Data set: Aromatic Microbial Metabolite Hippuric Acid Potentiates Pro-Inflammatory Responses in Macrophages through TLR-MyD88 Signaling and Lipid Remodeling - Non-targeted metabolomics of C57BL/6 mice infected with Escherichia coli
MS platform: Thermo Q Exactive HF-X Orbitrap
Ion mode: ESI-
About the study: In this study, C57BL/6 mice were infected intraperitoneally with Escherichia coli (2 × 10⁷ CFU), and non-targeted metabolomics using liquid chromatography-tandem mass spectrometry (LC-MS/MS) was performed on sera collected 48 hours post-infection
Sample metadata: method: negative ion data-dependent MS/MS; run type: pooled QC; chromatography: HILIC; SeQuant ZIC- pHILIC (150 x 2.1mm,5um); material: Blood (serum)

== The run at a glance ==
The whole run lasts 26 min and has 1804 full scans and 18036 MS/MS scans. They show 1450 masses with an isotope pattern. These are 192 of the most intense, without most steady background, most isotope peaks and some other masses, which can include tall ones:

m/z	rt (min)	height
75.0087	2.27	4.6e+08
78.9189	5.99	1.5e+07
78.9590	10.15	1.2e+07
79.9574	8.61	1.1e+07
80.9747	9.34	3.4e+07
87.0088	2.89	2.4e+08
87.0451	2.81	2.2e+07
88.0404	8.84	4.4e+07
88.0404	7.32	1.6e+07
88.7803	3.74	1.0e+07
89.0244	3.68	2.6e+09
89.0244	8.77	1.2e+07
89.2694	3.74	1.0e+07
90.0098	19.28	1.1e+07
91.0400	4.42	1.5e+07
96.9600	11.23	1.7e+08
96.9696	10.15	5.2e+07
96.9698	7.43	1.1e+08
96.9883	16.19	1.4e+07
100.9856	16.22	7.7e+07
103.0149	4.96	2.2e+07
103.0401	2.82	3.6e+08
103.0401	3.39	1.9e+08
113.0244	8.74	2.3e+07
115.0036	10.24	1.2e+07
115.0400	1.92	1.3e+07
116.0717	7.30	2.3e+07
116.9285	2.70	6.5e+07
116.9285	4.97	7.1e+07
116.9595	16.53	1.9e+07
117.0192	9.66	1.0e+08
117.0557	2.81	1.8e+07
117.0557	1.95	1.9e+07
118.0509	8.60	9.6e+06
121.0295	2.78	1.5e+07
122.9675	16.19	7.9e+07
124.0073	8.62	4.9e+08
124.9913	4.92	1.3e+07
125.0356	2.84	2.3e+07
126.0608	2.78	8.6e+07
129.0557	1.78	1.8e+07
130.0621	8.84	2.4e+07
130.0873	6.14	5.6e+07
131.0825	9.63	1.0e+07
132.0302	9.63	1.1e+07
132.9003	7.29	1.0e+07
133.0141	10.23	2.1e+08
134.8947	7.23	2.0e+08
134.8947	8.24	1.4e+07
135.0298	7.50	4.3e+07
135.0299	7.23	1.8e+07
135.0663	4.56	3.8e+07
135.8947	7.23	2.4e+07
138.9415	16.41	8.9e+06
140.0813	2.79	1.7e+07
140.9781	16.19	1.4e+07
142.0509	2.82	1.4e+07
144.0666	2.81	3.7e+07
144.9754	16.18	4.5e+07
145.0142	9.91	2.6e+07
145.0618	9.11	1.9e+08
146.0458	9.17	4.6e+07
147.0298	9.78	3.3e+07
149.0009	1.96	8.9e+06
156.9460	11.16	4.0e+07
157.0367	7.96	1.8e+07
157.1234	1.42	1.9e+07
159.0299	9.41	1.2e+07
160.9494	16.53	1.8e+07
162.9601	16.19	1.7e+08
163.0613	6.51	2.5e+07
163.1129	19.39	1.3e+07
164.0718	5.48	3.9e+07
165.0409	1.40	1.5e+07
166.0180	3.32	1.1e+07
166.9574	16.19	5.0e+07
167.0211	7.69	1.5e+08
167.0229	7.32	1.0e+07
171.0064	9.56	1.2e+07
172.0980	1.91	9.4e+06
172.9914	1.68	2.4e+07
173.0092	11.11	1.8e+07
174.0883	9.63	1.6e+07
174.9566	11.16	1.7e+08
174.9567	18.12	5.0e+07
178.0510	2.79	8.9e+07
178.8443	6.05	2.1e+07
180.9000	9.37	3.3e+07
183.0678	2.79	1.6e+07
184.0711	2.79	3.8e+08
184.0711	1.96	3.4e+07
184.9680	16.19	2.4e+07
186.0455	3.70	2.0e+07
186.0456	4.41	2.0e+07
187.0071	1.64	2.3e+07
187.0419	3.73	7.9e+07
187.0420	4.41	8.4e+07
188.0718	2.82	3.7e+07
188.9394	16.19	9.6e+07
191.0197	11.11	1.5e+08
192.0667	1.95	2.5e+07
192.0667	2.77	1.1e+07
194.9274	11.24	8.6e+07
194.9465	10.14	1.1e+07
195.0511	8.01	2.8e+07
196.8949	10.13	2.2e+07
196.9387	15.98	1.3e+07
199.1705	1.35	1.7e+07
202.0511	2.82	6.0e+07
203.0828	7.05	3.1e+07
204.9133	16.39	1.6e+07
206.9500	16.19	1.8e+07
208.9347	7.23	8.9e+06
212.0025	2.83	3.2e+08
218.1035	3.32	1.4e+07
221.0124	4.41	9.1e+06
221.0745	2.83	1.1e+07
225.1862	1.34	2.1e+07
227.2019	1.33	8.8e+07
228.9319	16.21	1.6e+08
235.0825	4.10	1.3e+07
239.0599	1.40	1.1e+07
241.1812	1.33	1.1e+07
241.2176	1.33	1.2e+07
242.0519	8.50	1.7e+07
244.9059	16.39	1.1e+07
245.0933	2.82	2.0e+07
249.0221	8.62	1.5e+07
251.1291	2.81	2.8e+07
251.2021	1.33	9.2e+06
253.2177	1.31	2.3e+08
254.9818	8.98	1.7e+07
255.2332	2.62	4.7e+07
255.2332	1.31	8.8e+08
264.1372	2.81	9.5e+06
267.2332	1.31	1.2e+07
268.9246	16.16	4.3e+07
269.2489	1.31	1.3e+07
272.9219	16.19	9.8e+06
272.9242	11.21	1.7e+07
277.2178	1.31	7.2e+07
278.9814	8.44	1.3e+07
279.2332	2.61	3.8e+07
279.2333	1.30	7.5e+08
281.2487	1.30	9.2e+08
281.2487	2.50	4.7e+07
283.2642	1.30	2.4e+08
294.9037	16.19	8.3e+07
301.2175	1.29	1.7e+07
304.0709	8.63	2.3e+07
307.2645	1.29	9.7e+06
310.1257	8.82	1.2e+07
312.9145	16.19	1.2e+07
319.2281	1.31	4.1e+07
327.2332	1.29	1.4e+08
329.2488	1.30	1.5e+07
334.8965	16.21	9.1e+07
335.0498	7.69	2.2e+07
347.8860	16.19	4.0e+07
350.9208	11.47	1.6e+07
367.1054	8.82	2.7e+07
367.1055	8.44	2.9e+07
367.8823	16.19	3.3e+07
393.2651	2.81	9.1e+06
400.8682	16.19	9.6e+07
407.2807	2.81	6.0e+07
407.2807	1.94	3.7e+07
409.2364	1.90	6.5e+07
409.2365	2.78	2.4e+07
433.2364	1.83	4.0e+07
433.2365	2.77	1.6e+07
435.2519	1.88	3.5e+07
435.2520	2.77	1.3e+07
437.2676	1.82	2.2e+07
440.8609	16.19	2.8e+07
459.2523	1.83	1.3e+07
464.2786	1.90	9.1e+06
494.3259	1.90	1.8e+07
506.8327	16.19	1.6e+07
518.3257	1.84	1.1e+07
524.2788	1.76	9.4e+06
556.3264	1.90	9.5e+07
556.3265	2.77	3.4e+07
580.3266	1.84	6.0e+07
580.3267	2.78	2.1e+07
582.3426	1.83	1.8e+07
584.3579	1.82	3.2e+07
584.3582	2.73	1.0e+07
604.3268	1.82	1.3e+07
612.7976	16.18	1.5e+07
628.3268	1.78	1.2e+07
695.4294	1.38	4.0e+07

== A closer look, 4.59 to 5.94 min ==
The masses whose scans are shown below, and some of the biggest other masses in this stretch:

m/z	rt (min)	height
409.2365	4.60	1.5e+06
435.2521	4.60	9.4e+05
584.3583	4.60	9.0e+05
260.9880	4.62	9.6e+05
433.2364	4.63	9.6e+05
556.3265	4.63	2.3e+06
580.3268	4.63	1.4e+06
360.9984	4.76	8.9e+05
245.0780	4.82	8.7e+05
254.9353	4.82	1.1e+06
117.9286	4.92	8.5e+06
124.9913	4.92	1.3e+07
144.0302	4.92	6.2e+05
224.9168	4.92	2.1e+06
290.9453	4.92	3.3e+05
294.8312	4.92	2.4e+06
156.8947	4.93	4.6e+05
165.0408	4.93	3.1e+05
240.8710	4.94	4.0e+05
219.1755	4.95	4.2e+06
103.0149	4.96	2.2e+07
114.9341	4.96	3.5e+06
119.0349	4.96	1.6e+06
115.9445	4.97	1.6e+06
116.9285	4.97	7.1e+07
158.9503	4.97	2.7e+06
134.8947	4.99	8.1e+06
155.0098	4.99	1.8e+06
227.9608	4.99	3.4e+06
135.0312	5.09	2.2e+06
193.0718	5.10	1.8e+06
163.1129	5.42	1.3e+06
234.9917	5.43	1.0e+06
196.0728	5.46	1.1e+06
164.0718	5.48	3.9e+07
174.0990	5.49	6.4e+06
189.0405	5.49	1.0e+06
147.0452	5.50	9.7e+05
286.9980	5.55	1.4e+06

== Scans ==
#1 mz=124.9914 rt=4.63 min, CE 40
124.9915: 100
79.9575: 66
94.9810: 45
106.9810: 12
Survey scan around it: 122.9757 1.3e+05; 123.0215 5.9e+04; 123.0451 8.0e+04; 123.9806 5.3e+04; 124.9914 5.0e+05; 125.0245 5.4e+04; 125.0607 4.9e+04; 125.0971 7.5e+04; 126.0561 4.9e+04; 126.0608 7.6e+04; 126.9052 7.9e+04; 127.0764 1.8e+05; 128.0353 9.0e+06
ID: Likely Isethionic acid, O=S(=O)(O)CCO (C2H6O4S, [M-H]-).
Peak assignments: 94.9810 CH3O3S- (CH2O lost) | 106.9810 C2H3O3S- (H2O lost) | 124.9915 C2H5O4S- precursor
Candidates for C2H6O4S [M-H]-, with the chance of each: Isethionic acid, O=S(=O)(O)CCO, p=89% | something else, p=11%

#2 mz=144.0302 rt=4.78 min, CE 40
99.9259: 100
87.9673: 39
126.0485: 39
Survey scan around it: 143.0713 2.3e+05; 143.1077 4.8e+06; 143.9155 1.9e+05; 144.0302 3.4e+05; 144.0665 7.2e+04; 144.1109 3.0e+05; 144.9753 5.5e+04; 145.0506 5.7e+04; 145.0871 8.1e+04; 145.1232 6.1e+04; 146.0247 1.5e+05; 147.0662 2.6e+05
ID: Tentative composition C5H6NO4-. The spectrum may be mixed.

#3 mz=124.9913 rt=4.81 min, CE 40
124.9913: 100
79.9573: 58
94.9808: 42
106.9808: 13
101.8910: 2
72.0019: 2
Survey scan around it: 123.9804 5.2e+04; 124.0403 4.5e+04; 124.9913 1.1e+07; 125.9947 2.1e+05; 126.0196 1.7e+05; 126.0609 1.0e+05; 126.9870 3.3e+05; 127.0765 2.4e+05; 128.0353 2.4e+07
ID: Likely Isethionic acid, O=S(=O)(O)CCO (C2H6O4S, [M-H]-).
Peak assignments: 94.9808 CH3O3S- (CH2O lost) | 106.9808 C2H3O3S- (H2O lost) | 124.9913 C2H5O4S- precursor
Candidates for C2H6O4S [M-H]-, with the chance of each: Isethionic acid, O=S(=O)(O)CCO, p=88% | something else, p=12%

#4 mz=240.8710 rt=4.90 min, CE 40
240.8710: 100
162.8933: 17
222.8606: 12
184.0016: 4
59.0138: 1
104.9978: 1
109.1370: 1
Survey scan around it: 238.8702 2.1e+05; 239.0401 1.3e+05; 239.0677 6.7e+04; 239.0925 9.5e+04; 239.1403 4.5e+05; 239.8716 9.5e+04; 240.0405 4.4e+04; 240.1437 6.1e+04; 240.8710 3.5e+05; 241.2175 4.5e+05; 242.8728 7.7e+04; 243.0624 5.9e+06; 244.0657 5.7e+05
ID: Likely inorganic or metal-containing ion. The spectrum may be mixed.

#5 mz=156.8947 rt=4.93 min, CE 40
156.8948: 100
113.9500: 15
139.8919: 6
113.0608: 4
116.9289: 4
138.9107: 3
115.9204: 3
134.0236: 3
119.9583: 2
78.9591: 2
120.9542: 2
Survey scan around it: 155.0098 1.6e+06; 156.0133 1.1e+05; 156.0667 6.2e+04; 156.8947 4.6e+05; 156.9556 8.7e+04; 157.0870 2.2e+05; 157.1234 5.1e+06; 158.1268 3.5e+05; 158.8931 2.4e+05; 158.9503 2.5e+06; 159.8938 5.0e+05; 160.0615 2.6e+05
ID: Likely inorganic or metal-containing ion. The spectrum may be mixed.

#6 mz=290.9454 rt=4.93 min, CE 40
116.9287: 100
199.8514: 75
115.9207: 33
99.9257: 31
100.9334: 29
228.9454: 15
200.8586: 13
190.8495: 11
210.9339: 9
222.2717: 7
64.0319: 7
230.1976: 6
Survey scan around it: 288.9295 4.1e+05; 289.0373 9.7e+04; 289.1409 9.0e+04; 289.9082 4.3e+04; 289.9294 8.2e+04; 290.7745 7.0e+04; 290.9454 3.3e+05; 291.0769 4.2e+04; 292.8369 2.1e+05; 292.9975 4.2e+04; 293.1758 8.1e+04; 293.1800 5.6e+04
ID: Likely inorganic or metal-containing ion.

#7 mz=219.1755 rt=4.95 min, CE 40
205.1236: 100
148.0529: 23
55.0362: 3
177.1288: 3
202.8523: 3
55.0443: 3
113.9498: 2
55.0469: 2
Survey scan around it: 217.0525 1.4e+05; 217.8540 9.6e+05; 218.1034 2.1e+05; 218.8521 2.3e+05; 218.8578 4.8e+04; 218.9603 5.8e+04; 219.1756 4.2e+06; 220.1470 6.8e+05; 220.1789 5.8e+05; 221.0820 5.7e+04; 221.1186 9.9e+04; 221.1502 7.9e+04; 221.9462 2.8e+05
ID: Tentative composition C15H23O-. Much of the strong signal is not assigned to this ion.

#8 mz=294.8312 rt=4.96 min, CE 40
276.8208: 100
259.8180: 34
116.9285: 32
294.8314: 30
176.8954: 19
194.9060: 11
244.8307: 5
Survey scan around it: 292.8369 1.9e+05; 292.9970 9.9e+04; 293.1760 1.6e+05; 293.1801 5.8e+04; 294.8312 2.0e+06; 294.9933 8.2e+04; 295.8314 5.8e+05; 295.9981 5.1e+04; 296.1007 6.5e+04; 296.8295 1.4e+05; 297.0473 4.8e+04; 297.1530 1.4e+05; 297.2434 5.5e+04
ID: Likely inorganic or metal-containing ion.

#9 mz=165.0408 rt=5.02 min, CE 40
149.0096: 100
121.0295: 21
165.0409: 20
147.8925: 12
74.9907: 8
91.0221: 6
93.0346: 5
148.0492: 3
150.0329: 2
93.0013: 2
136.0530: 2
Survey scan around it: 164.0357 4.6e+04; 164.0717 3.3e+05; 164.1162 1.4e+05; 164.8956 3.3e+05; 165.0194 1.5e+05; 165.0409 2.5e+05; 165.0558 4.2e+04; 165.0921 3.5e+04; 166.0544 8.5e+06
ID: Tentative composition C5H9O6-. This spectrum alone may not be enough to confirm it. The spectrum may be mixed.
Peak assignments: 149.0096 C4H5O6- (CH4 lost) | 165.0409 C5H9O6- precursor

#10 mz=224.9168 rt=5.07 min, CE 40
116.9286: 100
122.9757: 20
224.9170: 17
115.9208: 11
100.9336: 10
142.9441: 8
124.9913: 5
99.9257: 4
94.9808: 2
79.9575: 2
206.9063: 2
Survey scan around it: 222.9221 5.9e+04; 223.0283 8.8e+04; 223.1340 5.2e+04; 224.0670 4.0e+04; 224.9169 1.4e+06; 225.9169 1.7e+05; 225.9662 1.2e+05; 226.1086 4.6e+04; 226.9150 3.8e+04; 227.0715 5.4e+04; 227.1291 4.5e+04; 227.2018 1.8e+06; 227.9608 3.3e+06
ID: Likely inorganic or metal-containing ion.

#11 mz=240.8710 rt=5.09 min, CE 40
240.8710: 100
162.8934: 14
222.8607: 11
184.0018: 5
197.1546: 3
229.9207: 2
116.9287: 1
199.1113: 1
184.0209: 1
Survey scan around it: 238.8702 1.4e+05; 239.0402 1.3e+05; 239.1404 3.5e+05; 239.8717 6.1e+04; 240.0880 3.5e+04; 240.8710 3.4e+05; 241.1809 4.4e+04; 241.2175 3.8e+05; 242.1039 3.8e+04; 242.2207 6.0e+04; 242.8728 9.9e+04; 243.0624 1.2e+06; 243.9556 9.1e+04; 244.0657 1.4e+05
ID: Likely inorganic or metal-containing ion. The spectrum may be mixed.

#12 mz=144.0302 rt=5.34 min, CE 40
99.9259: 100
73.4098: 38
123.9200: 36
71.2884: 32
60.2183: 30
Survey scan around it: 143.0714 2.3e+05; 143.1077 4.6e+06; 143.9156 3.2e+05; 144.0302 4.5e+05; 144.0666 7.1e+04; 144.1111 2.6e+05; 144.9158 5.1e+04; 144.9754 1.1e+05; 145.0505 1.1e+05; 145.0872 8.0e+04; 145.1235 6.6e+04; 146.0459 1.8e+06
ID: Tentative composition C5H6NO4-. This scan alone may not settle the call. Much of the strong signal is not assigned to this ion. The spectrum may be mixed.

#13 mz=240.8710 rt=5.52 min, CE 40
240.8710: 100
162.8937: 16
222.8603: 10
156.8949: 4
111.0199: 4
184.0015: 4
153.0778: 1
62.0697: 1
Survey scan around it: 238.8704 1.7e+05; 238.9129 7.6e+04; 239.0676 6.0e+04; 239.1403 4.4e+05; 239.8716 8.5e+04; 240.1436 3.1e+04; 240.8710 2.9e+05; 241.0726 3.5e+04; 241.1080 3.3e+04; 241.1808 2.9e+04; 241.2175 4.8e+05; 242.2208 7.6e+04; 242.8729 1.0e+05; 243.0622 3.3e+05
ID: Likely inorganic or metal-containing ion. The spectrum may be mixed.

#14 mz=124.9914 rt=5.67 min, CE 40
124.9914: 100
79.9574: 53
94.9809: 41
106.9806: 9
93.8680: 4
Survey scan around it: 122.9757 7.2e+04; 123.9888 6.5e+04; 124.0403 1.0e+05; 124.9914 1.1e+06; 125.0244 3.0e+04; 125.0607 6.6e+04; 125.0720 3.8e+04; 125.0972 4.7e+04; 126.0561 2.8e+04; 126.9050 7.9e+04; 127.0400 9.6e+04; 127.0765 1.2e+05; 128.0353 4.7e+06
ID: Likely Isethionic acid, O=S(=O)(O)CCO (C2H6O4S, [M-H]-). Likely class: Organic sulfonic acids and derivatives.
Peak assignments: 94.9809 CH3O3S- (CH2O lost) | 106.9806 C2H3O3S- (H2O lost) | 124.9914 C2H5O4S- precursor
Candidates for C2H6O4S [M-H]-, with the chance of each: Isethionic acid, O=S(=O)(O)CCO, p=88% | something else, p=12%

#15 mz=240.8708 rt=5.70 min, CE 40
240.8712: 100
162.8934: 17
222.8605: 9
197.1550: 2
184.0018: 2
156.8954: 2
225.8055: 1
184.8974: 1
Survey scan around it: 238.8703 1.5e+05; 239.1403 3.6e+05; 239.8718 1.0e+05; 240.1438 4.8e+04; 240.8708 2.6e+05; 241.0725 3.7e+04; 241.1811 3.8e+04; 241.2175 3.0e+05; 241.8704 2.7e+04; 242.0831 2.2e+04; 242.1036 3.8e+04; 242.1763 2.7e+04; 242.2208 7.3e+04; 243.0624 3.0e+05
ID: Likely inorganic or metal-containing ion. The spectrum may be mixed.

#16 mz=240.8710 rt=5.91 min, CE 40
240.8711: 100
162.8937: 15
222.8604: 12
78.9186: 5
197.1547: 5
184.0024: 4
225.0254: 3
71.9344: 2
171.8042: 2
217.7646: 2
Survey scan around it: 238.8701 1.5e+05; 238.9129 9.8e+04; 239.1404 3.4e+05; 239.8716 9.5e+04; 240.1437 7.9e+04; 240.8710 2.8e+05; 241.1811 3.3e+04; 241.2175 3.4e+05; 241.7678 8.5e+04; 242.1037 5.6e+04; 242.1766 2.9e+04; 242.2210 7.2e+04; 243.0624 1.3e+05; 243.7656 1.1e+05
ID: Likely inorganic or metal-containing ion. The spectrum may be mixed.

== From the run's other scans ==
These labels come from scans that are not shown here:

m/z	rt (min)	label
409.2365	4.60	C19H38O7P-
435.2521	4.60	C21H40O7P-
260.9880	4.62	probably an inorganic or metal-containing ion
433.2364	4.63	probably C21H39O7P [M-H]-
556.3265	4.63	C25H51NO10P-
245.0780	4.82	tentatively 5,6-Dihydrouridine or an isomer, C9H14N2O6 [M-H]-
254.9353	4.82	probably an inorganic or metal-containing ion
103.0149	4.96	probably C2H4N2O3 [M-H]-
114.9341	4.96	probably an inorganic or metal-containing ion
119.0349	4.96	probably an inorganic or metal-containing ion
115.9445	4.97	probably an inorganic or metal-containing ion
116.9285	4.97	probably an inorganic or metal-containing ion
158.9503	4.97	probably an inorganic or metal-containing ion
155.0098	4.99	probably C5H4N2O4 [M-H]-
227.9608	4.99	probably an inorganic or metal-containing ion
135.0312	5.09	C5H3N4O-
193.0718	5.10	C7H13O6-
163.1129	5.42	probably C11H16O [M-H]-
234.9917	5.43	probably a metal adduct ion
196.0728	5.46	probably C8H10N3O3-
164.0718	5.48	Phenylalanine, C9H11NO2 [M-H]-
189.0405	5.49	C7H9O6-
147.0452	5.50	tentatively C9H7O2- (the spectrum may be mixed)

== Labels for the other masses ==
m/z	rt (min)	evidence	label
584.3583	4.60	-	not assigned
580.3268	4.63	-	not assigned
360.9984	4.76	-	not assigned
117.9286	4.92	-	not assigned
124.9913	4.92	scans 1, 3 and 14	likely Isethionic acid, C2H6O4S [M-H]-
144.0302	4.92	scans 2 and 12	tentatively C5H6NO4- (the spectrum may be mixed)
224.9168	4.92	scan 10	probably an inorganic or metal-containing ion
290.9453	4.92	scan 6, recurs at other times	probably an inorganic or metal-containing ion (perhaps background, or a peak's tail)
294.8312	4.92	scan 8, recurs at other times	probably an inorganic or metal-containing ion (perhaps background, or a peak's tail)
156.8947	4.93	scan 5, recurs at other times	probably an inorganic or metal-containing ion (perhaps background, or a peak's tail)
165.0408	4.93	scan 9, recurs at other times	tentatively C5H9O6- (the spectrum may be mixed) (perhaps background, or a peak's tail)
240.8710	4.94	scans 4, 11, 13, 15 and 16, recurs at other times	probably an inorganic or metal-containing ion (perhaps background, or a peak's tail)
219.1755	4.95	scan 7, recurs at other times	tentatively C15H23O- (the spectrum may be mixed) (perhaps background, or a peak's tail)
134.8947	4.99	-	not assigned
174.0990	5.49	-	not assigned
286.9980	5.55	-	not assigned